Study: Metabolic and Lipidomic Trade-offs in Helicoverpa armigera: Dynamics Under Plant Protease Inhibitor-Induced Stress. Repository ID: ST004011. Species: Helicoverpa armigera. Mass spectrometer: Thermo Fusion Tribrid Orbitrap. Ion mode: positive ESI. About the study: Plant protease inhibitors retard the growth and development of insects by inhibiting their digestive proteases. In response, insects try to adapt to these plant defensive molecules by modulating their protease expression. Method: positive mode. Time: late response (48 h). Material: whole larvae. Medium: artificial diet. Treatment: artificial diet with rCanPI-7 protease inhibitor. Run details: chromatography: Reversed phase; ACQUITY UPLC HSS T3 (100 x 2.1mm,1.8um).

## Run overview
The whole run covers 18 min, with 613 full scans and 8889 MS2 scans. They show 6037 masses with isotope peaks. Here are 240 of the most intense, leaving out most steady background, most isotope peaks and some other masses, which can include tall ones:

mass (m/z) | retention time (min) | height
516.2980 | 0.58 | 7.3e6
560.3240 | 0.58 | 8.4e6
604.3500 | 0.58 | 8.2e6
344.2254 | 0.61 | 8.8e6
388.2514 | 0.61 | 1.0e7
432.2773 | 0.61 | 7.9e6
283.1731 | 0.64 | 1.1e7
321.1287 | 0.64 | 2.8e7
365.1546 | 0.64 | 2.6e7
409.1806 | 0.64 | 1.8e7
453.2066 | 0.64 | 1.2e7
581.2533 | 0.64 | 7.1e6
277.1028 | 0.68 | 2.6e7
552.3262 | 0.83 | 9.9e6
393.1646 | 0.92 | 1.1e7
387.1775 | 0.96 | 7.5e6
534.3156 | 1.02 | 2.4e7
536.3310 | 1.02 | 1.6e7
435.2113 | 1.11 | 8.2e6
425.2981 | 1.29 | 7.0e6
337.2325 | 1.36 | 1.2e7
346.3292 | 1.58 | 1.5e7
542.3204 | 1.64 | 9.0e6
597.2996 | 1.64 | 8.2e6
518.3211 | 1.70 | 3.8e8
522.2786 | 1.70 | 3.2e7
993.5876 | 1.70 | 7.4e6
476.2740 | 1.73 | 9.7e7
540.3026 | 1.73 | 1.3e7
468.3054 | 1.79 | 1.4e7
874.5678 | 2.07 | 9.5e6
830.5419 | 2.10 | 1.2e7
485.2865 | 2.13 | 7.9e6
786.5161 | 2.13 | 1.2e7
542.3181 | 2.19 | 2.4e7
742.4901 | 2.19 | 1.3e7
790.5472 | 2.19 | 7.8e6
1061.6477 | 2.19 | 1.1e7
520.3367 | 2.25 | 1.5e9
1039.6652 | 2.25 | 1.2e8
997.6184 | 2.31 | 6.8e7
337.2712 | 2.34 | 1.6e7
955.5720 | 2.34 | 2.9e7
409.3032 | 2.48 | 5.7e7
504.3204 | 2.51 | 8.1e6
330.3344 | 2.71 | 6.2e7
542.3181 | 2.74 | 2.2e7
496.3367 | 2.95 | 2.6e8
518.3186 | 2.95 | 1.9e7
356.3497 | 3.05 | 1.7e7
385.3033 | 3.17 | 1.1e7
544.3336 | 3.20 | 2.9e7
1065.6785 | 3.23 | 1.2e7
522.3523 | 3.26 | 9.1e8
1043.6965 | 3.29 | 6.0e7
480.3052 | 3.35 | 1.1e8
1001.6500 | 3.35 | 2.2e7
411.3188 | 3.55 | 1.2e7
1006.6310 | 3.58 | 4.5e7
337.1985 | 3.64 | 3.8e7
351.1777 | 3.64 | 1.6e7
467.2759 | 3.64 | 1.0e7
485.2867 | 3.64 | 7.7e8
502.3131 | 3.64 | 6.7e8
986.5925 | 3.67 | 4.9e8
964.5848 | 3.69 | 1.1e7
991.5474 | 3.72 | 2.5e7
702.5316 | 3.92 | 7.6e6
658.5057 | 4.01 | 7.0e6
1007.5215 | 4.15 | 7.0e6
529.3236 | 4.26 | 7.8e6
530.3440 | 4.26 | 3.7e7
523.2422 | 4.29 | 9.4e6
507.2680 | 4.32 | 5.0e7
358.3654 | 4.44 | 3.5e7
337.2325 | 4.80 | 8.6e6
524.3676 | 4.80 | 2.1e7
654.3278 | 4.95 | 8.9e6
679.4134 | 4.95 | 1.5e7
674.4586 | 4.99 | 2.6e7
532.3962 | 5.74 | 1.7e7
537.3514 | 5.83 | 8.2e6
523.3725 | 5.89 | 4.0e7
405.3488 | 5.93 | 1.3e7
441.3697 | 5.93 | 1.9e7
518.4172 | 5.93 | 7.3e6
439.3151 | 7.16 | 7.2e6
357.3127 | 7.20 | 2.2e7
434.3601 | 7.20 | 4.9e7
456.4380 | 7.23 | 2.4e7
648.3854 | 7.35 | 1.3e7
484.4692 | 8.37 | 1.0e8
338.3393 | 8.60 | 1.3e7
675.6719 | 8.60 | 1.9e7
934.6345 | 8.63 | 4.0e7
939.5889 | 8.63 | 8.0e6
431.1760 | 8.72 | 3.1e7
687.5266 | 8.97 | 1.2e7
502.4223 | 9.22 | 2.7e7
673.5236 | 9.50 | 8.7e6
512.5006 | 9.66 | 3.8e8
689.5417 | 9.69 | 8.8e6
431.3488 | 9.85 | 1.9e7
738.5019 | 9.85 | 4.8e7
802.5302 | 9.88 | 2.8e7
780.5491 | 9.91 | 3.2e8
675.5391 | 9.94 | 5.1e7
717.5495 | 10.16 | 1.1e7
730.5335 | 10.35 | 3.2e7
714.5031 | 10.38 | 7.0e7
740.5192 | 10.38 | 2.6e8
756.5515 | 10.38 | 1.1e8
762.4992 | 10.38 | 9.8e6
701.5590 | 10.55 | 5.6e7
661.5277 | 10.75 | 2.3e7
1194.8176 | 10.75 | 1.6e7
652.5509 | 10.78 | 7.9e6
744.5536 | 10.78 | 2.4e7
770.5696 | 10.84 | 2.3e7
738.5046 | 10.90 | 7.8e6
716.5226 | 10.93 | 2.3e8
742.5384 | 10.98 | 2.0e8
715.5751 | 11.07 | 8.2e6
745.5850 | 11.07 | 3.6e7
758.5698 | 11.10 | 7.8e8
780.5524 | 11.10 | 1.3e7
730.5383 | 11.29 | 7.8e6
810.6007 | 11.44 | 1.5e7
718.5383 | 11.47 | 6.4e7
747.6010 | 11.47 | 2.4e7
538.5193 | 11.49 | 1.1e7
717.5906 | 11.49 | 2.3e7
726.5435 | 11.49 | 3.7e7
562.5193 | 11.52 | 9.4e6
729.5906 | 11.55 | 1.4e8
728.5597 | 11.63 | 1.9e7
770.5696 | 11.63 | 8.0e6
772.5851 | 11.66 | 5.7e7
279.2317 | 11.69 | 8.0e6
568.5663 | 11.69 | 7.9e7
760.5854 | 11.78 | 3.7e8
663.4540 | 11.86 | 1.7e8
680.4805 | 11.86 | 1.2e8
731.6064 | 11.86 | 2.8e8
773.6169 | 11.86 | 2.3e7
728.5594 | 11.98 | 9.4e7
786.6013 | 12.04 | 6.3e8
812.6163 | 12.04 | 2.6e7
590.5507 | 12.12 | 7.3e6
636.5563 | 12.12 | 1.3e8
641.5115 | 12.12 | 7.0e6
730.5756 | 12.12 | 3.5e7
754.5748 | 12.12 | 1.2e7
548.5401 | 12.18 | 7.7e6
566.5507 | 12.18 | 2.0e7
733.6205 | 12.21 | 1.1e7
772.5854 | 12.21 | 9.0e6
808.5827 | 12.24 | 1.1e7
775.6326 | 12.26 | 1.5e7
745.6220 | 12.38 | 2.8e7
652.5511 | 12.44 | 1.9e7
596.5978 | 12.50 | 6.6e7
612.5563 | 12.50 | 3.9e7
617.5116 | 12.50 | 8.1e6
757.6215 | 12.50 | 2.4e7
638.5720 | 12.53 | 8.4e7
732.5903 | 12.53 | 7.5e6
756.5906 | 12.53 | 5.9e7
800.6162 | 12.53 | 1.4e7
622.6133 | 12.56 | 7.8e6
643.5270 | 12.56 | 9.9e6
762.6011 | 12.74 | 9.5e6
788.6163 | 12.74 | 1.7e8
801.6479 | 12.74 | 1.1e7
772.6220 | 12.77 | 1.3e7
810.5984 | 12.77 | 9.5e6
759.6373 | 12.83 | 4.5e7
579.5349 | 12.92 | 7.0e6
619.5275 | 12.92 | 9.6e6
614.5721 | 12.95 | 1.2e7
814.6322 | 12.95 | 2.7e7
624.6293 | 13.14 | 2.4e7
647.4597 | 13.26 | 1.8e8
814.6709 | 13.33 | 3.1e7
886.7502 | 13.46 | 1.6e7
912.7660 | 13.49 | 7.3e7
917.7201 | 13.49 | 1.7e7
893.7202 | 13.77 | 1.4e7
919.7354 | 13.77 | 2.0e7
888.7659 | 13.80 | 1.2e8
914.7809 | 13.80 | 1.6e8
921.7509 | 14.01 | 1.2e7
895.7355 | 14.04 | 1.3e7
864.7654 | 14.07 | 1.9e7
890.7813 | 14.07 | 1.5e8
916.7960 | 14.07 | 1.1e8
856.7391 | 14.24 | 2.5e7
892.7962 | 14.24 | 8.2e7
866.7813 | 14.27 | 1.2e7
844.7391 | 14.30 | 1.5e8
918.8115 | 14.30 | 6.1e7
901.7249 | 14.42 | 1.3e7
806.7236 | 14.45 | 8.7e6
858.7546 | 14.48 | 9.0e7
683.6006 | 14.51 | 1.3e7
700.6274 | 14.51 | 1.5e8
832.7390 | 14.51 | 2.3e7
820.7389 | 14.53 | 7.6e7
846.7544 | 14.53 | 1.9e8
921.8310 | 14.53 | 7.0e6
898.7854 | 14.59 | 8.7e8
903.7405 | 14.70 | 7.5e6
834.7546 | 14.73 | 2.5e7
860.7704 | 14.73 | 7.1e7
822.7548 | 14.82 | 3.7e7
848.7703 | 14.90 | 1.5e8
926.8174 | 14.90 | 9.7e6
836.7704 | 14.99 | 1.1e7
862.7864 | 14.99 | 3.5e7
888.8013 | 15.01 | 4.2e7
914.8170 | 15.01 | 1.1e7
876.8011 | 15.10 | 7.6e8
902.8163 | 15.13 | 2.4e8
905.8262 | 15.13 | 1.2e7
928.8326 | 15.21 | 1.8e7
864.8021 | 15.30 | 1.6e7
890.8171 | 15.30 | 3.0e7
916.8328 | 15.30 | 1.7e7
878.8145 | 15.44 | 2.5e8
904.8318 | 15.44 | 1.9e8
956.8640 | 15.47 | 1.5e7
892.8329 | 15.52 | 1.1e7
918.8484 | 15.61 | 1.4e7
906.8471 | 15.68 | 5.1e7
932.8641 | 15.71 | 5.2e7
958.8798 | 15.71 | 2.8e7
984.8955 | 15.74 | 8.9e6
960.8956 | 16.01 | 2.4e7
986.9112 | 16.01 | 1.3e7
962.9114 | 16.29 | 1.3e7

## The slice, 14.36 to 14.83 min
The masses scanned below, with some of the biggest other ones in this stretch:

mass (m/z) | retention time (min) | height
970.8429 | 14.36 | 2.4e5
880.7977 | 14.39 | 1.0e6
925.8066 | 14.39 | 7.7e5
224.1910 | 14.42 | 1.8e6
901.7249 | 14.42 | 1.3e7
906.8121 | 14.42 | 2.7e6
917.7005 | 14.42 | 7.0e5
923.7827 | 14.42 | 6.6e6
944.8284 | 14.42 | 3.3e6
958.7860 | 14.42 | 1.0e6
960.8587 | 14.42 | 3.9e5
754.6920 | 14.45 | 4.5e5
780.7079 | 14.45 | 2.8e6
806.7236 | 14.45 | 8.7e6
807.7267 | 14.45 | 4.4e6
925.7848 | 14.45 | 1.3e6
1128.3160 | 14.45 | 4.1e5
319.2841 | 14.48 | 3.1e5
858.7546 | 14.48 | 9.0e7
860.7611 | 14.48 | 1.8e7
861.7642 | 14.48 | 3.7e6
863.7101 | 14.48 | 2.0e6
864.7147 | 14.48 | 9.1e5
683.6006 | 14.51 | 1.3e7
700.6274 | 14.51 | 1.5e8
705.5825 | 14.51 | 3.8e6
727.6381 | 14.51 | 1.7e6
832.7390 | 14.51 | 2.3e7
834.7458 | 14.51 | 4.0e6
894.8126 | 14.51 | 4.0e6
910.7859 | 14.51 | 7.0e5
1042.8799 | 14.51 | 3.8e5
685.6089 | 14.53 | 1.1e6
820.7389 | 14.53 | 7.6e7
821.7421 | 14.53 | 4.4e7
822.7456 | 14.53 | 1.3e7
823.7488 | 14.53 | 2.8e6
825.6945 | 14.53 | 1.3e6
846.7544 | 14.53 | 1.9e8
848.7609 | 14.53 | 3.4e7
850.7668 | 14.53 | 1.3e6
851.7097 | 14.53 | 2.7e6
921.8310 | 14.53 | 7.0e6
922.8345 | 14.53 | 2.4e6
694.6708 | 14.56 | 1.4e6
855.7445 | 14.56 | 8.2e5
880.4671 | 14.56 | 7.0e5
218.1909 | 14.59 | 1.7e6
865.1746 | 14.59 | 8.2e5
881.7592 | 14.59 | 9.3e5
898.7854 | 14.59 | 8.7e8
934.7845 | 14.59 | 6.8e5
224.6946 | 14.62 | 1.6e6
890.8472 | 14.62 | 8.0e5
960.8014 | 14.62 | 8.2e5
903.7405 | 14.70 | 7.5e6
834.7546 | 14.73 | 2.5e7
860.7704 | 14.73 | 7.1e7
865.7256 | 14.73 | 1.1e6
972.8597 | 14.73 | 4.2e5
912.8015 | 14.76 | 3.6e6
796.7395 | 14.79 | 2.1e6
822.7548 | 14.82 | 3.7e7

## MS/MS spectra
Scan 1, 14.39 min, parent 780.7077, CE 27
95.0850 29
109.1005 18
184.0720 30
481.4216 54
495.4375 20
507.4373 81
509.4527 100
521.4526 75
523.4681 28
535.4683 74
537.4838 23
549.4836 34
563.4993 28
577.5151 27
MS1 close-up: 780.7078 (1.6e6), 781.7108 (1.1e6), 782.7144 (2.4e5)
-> triacylglycerol; TG 45:1; C48H90O6; [M+NH4]+.
Peaks: 577.5151 C37H69O4+ | 563.4993 C36H67O4+ | 549.4836 C35H65O4+ | 537.4838 C34H65O4+ | 535.4683 C34H63O4+ | 523.4681 C33H63O4+ | 521.4526 C33H61O4+ | 509.4527 C32H61O4+ | 507.4373 C32H59O4+ | 495.4375 C31H59O4+ | 481.4216 C30H57O4+ | 109.1005 C8H13+ | 95.0850 C7H11+

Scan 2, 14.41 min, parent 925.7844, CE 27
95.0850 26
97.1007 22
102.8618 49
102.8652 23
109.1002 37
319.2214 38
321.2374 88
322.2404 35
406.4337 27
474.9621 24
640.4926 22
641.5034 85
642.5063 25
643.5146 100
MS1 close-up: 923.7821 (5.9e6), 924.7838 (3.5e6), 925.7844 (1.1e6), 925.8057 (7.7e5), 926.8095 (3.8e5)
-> Composition C57H106NaO7+; not identified further. Another ion of the same compound would help confirm this.

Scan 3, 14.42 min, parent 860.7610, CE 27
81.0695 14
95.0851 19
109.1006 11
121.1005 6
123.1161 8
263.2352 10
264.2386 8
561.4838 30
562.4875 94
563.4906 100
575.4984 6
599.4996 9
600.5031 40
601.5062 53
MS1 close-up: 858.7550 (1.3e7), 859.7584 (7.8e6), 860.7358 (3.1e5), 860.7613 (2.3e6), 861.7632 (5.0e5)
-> Composition C54H100NO6+; not identified further. The selected precursor is its M+2 isotope peak. (p = 0.96)

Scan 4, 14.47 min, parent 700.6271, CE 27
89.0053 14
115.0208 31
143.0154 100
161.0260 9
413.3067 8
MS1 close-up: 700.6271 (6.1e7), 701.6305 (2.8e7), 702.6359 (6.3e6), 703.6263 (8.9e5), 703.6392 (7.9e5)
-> Tentative composition C42H86NO4S+. Another ion of the same compound would help confirm this. (p = 0.72).
Peaks: 161.0260 C6H9O3S+ | 143.0154 C6H7O2S+ | 115.0208 C5H7OS+ | 89.0053 C3H5OS+

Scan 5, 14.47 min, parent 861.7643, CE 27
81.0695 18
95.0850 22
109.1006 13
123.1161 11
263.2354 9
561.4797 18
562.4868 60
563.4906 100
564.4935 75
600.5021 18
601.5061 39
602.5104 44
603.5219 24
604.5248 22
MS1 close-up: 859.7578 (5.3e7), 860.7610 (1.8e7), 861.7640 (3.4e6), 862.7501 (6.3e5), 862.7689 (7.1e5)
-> Composition C53H101N2O6+; not identified further. Another ion of the same compound would help confirm this. (p = 0.94).
Peaks: 604.5248 C38H70NO4+ | 603.5219 C38H69NO4+• | 602.5104 C38H68NO4+ | 601.5061 C38H67NO4+• | 564.4935 C35H66NO4+ | 563.4906 C35H65NO4+• | 561.4797 C31H65N2O6+ | 263.2354 C18H31O+ | 123.1161 C9H15+ | 109.1006 C8H13+ | 95.0850 C7H11+ | 81.0695 C6H9+

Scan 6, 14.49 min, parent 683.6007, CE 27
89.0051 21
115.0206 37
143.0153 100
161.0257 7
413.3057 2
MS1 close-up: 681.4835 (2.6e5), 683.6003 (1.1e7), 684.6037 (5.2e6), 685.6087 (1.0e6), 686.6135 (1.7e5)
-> Elutes with scan 4, and the two masses fit one molecule, C42H82O4S, as [M+NH4]+ there and [M+H]+ here. So this ion is probably C42H83O4S+.
Candidates for C42H82O4S [M+H]+, with the chance of each: octadecyl 3-(3-octadecoxy-3-oxopropyl)sulfanylpropanoate, CCCCCCCCCCCCCCCCCCOC(=O)CCSCCC(=O)OCCCCCCCCCCCCCCCCCC 0.45 | CC(C)CCCCCCCCCCCCCCCOC(=O)CCSCCC(=O)OCCCCCCCCCCCCCCCC(C)C 0.04 | not listed 0.51
Peaks: 161.0257 C6H9O3S+ | 143.0153 C6H7O2S+ | 115.0206 C5H7OS+ | 89.0051 C3H5OS+

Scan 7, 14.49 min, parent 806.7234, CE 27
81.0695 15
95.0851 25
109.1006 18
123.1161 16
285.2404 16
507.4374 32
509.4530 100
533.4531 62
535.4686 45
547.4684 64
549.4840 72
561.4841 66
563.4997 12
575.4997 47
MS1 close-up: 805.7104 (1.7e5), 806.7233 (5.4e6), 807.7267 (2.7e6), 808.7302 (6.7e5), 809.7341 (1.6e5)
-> triacylglycerol; TG 47:2; C50H92O6; [M+NH4]+.
Peaks: 575.4997 C37H67O4+ | 563.4997 C36H67O4+ | 561.4841 C36H65O4+ | 549.4840 C35H65O4+ | 547.4684 C35H63O4+ | 535.4686 C34H63O4+ | 533.4531 C34H61O4+ | 509.4530 C32H61O4+ | 507.4374 C32H59O4+ | 285.2404 C17H33O3+ | 123.1161 C9H15+ | 109.1006 C8H13+ | 95.0851 C7H11+ | 81.0695 C6H9+

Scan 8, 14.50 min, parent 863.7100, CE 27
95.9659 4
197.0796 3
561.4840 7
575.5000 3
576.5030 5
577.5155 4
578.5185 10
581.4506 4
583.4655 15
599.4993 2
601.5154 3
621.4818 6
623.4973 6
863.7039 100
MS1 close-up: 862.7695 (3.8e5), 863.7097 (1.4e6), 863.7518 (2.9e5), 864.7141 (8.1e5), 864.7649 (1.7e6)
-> Likely formula C54H96O6 ([M+Na]+, ion C54H96NaO6+). (p = 0.94). Likely class: Glycerolipids.
Peaks: 863.7039 precursor | 621.4818 C39H66NaO4+ | 197.0796 C10H13O4+

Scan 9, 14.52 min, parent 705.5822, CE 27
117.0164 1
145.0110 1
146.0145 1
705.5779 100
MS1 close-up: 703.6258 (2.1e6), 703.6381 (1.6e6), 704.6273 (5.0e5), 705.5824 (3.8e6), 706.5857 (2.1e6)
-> Appears at about the same time as scan 6, and together they fit one molecule, C42H82O4S, as [M+H]+ there and [M+Na]+ here. That would make the ion C42H82NaO4S+.

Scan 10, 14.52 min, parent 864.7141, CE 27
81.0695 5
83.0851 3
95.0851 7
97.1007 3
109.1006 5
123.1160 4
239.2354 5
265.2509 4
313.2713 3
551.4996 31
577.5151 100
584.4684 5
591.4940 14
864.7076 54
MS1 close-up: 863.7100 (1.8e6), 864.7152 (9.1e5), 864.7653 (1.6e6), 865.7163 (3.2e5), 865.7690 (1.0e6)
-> Tentative composition C54H96NaO6+. The spectrum may be mixed.

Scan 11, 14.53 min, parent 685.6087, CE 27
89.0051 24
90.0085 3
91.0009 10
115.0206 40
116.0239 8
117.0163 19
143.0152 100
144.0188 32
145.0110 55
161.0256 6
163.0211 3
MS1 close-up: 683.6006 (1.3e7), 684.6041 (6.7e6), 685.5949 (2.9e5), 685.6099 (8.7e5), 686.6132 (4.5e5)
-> Tentative composition C42H83O4S+. The selected precursor is its M+2 isotope peak. (p = 0.51)

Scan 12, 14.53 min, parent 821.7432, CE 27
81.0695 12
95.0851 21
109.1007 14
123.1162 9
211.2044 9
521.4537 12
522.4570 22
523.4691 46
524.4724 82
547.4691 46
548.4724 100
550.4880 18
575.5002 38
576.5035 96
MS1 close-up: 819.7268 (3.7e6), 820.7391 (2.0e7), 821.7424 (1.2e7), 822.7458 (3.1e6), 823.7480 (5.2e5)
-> Composition C51H98NO6+; not identified further. The selected precursor is its M+1 isotope peak.

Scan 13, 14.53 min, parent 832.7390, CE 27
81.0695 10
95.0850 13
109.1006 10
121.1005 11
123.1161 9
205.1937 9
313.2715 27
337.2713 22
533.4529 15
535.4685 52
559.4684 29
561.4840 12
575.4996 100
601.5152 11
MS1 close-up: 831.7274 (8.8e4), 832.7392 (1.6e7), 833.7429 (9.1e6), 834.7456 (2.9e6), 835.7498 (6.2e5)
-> [M+NH4]+ of TG 49:3, C52H94O6 (rule-based lipid annotation).
Peaks: 601.5152 C39H69O4+ | 575.4996 C37H67O4+ | 561.4840 C36H65O4+ | 559.4684 C36H63O4+ | 535.4685 C34H63O4+ | 533.4529 C34H61O4+ | 337.2713 C21H37O3+ | 313.2715 C19H37O3+ | 205.1937 C15H25+ | 123.1161 C9H15+ | 121.1005 C9H13+ | 109.1006 C8H13+ | 95.0850 C7H11+ | 81.0695 C6H9+

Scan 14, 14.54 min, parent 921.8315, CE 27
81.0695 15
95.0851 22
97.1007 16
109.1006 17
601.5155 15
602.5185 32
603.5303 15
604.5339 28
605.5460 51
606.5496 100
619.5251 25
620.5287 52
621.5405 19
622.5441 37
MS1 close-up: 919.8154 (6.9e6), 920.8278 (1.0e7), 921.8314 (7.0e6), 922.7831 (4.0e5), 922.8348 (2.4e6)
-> Composition C57H110NO7+; not identified further. The selected precursor is its M+1 isotope peak.

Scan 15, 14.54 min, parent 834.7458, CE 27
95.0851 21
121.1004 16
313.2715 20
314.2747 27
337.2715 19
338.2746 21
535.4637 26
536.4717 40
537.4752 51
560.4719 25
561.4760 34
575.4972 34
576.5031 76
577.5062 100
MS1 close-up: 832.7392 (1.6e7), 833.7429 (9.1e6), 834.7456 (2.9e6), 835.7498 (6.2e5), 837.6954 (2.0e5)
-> Composition C52H98NO6+; not identified further. (p = 0.94) Likely class: Glycerolipids. The selected precursor is its M+2 isotope peak.

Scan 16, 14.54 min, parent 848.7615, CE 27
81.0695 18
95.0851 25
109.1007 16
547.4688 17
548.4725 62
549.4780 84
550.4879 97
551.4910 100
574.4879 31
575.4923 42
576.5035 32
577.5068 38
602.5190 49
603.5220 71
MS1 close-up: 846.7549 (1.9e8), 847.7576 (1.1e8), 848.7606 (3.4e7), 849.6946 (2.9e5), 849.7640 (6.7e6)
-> Composition C53H100NO6+; not identified further. The selected precursor is its M+2 isotope peak.

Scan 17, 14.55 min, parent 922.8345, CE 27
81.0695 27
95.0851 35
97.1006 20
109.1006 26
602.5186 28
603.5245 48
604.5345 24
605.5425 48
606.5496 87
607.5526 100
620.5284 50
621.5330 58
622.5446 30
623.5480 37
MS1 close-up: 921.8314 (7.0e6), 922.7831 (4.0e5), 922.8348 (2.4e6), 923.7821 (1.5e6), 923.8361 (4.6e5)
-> Composition C57H110NO7+; not identified further. (p = 0.97) Likely class: Glycerolipids. The selected precursor is its M+2 isotope peak.

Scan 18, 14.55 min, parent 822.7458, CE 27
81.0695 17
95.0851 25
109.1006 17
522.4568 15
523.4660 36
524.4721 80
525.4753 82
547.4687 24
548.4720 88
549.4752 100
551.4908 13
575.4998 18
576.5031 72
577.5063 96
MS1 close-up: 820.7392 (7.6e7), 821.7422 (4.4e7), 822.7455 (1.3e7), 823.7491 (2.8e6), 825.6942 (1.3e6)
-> Composition C51H98NO6+; not identified further. (p = 0.96) Likely class: Glycerolipids. The selected precursor is its M+2 isotope peak.

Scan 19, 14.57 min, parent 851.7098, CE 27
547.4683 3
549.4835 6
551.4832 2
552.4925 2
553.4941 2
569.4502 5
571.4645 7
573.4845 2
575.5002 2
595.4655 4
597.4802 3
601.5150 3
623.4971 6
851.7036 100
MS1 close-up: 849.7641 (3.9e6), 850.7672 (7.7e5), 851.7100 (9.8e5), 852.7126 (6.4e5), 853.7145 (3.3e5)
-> Likely formula C53H96O6 ([M+Na]+, ion C53H96NaO6+). (p = 0.91). Likely class: Glycerolipids.
Peaks: 851.7036 precursor | 623.4971 C39H68NaO4+ | 597.4802 C37H66NaO4+ | 595.4655 C37H64NaO4+ | 571.4645 C35H64NaO4+

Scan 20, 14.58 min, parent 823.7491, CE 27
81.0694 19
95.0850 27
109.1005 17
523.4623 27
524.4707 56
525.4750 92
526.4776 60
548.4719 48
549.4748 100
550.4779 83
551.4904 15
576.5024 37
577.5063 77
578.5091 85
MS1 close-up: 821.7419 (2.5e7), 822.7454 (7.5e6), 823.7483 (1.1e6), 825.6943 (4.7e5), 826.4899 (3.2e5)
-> Tentative composition C50H99N2O6+. (p = 0.58).
Peaks: 578.5091 C36H68NO4+ | 577.5063 C36H67NO4+• | 550.4779 C34H64NO4+ | 549.4748 C34H63NO4+• | 526.4776 C32H64NO4+ | 109.1005 C8H13+ | 95.0850 C7H11+ | 81.0694 C6H9+

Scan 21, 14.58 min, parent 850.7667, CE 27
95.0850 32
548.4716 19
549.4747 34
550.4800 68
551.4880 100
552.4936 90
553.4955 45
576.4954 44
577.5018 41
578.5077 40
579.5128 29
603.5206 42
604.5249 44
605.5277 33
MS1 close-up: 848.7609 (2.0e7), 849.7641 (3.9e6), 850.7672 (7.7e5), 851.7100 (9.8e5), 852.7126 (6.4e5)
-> Tentative composition C53H102NO6+. The selected precursor is its M+2 isotope peak. (p = 0.59)

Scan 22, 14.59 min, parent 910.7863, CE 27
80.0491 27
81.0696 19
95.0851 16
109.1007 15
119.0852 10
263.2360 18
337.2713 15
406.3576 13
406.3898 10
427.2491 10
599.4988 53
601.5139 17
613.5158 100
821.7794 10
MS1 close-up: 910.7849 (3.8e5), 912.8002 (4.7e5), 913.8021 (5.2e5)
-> Composition C58H104NO6+; not identified further. (p = 1.00).
Peaks: 613.5158 C40H69O4+ | 601.5139 C39H69O4+ | 599.4988 C39H67O4+ | 406.3576 C30H46+• | 337.2713 C21H37O3+ | 263.2360 C18H31O+ | 119.0852 C9H11+ | 109.1007 C8H13+ | 95.0851 C7H11+ | 81.0696 C6H9+

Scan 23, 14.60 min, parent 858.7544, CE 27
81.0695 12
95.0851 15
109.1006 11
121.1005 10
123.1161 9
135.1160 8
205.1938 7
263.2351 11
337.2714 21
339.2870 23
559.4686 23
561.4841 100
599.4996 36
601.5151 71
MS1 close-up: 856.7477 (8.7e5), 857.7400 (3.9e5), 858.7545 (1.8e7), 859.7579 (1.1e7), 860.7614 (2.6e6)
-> Appears at about the same time as scan 8, and the two masses fit one molecule, C54H96O6, as [M+Na]+ there and [M+NH4]+ here. Lipid: TG 51:4 (C54H96O6, [M+NH4]+).
Peaks: 601.5151 C39H69O4+ | 599.4996 C39H67O4+ | 561.4841 C36H65O4+ | 559.4686 C36H63O4+ | 339.2870 C21H39O3+ | 337.2714 C21H37O3+ | 263.2351 C18H31O+ | 205.1938 C15H25+ | 135.1160 C10H15+ | 123.1161 C9H15+ | 121.1005 C9H13+ | 109.1006 C8H13+ | 95.0851 C7H11+ | 81.0695 C6H9+

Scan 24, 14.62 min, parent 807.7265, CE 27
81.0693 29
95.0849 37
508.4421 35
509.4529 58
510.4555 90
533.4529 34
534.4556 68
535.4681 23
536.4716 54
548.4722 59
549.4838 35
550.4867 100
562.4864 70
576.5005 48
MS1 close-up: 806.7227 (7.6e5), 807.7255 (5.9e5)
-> Composition C50H96NO6+; not identified further. The selected precursor is its M+1 isotope peak.

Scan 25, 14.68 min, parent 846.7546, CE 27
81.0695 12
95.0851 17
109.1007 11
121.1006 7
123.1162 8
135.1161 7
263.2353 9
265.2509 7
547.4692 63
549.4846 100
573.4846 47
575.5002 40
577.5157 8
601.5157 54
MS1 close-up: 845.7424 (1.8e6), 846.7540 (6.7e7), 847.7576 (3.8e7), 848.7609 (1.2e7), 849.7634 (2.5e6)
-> Appears at about the same time as scan 19, and together they fit one molecule, C53H96O6, as [M+Na]+ there and [M+NH4]+ here. triacylglycerol; TG 50:3; C53H96O6; [M+NH4]+. Only the total of carbons and double bonds is known.
Peaks: 601.5157 C39H69O4+ | 577.5157 C37H69O4+ | 575.5002 C37H67O4+ | 573.4846 C37H65O4+ | 549.4846 C35H65O4+ | 547.4692 C35H63O4+ | 265.2509 C18H33O+ | 263.2353 C18H31O+ | 135.1161 C10H15+ | 123.1162 C9H15+ | 121.1006 C9H13+ | 109.1007 C8H13+ | 95.0851 C7H11+ | 81.0695 C6H9+

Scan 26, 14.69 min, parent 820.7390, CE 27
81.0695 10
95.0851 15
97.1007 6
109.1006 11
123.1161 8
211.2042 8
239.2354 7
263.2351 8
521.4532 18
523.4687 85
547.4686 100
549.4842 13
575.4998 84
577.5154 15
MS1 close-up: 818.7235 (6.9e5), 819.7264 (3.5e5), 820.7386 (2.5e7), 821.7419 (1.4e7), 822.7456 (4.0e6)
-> Level 3: TG 48:2 | C51H94O6 | [M+NH4]+.
Peaks: 577.5154 C37H69O4+ | 575.4998 C37H67O4+ | 549.4842 C35H65O4+ | 547.4686 C35H63O4+ | 523.4687 C33H63O4+ | 521.4532 C33H61O4+ | 263.2351 C18H31O+ | 239.2354 C16H31O+ | 211.2042 C14H27O+ | 123.1161 C9H15+ | 109.1006 C8H13+ | 97.1007 C7H13+ | 95.0851 C7H11+ | 81.0695 C6H9+

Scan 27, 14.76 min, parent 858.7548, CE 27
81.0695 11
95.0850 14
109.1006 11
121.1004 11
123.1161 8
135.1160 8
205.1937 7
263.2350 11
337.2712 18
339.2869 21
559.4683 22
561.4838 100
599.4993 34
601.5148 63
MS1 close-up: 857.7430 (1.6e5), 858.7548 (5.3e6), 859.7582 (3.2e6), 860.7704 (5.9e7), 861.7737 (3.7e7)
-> This mass peaks at the same time as that of scan 8, and the two masses fit one molecule, C54H96O6, as [M+Na]+ there and [M+NH4]+ here. [M+NH4]+ of TG 51:4, C54H96O6 (rule-based lipid annotation). Only the total of carbons and double bonds is known.
Peaks: 601.5148 C39H69O4+ | 599.4993 C39H67O4+ | 561.4838 C36H65O4+ | 559.4683 C36H63O4+ | 339.2869 C21H39O3+ | 337.2712 C21H37O3+ | 263.2350 C18H31O+ | 205.1937 C15H25+ | 135.1160 C10H15+ | 123.1161 C9H15+ | 121.1004 C9H13+ | 109.1006 C8H13+ | 95.0850 C7H11+ | 81.0695 C6H9+

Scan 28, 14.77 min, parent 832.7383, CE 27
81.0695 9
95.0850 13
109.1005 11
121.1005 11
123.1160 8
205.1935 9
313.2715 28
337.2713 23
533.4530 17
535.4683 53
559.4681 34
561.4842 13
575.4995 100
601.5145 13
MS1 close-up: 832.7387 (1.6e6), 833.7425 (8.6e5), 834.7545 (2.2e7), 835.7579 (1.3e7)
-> Level 3: TG 49:3 | C52H94O6 | [M+NH4]+.
Peaks: 601.5145 C39H69O4+ | 575.4995 C37H67O4+ | 561.4842 C36H65O4+ | 559.4681 C36H63O4+ | 535.4683 C34H63O4+ | 533.4530 C34H61O4+ | 337.2713 C21H37O3+ | 313.2715 C19H37O3+ | 205.1935 C15H25+ | 123.1160 C9H15+ | 121.1005 C9H13+ | 109.1005 C8H13+ | 95.0850 C7H11+ | 81.0695 C6H9+

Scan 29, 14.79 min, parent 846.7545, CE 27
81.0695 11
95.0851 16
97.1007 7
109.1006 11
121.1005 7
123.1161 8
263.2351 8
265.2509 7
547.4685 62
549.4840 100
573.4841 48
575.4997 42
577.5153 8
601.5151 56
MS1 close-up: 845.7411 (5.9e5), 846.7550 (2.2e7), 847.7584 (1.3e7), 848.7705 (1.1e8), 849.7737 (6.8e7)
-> This mass peaks at the same time as that of scan 19, and the two masses fit one molecule, C53H96O6, as [M+Na]+ there and [M+NH4]+ here. triacylglycerol; TG 50:3; C53H96O6; [M+NH4]+.
Peaks: 601.5151 C39H69O4+ | 577.5153 C37H69O4+ | 575.4997 C37H67O4+ | 573.4841 C37H65O4+ | 549.4840 C35H65O4+ | 547.4685 C35H63O4+ | 265.2509 C18H33O+ | 263.2351 C18H31O+ | 123.1161 C9H15+ | 121.1005 C9H13+ | 109.1006 C8H13+ | 97.1007 C7H13+ | 95.0851 C7H11+ | 81.0695 C6H9+

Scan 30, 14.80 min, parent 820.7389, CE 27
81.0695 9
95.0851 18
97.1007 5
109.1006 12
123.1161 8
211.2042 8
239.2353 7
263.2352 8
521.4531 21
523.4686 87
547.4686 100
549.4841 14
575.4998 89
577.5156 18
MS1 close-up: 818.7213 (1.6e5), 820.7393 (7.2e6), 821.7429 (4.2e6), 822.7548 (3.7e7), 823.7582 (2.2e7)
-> [M+NH4]+ of TG 48:2, C51H94O6 (rule-based lipid annotation). Sum composition; the individual chains are not resolved.
Peaks: 577.5156 C37H69O4+ | 575.4998 C37H67O4+ | 549.4841 C35H65O4+ | 547.4686 C35H63O4+ | 523.4686 C33H63O4+ | 521.4531 C33H61O4+ | 263.2352 C18H31O+ | 239.2353 C16H31O+ | 211.2042 C14H27O+ | 123.1161 C9H15+ | 109.1006 C8H13+ | 97.1007 C7H13+ | 95.0851 C7H11+ | 81.0695 C6H9+

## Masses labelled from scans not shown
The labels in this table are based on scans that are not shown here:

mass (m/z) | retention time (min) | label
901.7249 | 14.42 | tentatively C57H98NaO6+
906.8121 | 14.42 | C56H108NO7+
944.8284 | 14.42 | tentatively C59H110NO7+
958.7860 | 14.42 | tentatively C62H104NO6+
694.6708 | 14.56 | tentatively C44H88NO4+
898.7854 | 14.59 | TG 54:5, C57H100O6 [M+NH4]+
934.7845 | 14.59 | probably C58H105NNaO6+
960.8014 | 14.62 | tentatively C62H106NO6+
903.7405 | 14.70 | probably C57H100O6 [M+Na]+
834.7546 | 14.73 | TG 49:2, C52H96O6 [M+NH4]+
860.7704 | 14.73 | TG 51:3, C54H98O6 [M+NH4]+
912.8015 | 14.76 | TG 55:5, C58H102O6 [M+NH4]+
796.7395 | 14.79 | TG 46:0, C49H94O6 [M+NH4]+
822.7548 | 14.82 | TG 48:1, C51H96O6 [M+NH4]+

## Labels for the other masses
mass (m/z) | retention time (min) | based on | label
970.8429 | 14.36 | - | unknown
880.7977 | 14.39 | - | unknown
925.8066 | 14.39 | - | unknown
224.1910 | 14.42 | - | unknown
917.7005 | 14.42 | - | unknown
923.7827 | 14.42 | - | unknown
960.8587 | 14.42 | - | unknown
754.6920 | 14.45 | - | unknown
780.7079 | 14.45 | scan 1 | TG 45:1, C48H90O6 [M+NH4]+
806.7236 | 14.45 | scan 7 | TG 47:2, C50H92O6 [M+NH4]+
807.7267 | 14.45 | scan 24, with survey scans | probably an isotope peak of 806.7236
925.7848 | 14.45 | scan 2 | probably C57H106NaO7+
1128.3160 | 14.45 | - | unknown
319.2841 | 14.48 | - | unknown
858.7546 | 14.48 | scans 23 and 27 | TG 51:4, C54H96O6 [M+NH4]+
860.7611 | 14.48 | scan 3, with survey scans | probably an isotope peak of 858.7546
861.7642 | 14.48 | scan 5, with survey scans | probably an isotope peak of 858.7546, and not the ion that its scan alone suggests
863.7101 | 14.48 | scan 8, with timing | probably [M+Na]+ of the molecule that gives 858.7546 (TG 51:4)
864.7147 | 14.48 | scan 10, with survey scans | probably an isotope peak of 863.7101
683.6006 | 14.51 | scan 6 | probably C42H82O4S [M+H]+
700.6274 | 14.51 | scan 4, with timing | probably [M+NH4]+ of the molecule that gives 683.6006 (C42H82O4S)
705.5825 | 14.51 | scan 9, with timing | probably [M+Na]+ of the molecule that gives 683.6006 (C42H82O4S)
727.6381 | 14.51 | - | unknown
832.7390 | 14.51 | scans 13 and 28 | TG 49:3, C52H94O6 [M+NH4]+
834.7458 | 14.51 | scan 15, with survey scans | probably an isotope peak of 832.7390
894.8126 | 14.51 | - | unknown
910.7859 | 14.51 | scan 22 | C58H104NO6+
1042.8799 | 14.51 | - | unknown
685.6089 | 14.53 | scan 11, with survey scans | probably an isotope peak of 683.6006
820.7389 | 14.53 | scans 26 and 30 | TG 48:2, C51H94O6 [M+NH4]+
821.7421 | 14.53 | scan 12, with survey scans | probably an isotope peak of 820.7389
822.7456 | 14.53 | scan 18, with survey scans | probably an isotope peak of 820.7389
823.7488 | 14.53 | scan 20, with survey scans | probably an isotope peak of 820.7389, and not the ion that its scan alone suggests
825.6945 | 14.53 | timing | probably [M+Na]+ of the molecule that gives 820.7389 (TG 48:2)
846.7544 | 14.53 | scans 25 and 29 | TG 50:3, C53H96O6 [M+NH4]+
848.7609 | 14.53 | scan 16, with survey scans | probably an isotope peak of 846.7544
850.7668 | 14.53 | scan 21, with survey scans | probably an isotope peak of 846.7544
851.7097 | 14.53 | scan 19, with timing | probably [M+Na]+ of the molecule that gives 846.7544 (TG 50:3)
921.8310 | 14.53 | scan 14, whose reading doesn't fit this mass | unknown
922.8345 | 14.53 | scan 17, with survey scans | probably an isotope peak of 921.8310
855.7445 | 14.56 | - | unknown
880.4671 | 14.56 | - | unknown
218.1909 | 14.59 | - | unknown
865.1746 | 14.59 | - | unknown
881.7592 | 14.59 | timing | probably [M+H]+ of the molecule that gives 898.7854 (TG 54:5)
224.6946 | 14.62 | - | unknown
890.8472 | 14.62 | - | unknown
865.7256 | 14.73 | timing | probably [M+Na]+ of the molecule that gives 860.7704 (TG 51:3)
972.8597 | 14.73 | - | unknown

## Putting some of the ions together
- At 14.48 min, 2 masses probably come from one molecule, TG 51:4 (C54H96O6): 858.7546 [M+NH4]+ and 863.7101 [M+Na]+.
- At 14.51 min, 3 masses probably come from one molecule, C42H82O4S: 683.6006 [M+H]+, 705.5825 [M+Na]+ and 700.6274 [M+NH4]+.
- At 14.53 min, 2 masses probably come from one molecule, TG 50:3 (C53H96O6): 846.7544 [M+NH4]+ and 851.7097 [M+Na]+.
- At 14.53 min, 2 masses probably come from one molecule, TG 48:2 (C51H94O6): 820.7389 [M+NH4]+ and 825.6945 [M+Na]+.
- At 14.59 min, 2 masses probably come from one molecule, TG 54:5 (C57H100O6): 898.7854 [M+NH4]+ and 881.7592 [M+H]+.
- At 14.73 min, 2 masses probably come from one molecule, TG 51:3 (C54H98O6): 860.7704 [M+NH4]+ and 865.7256 [M+Na]+.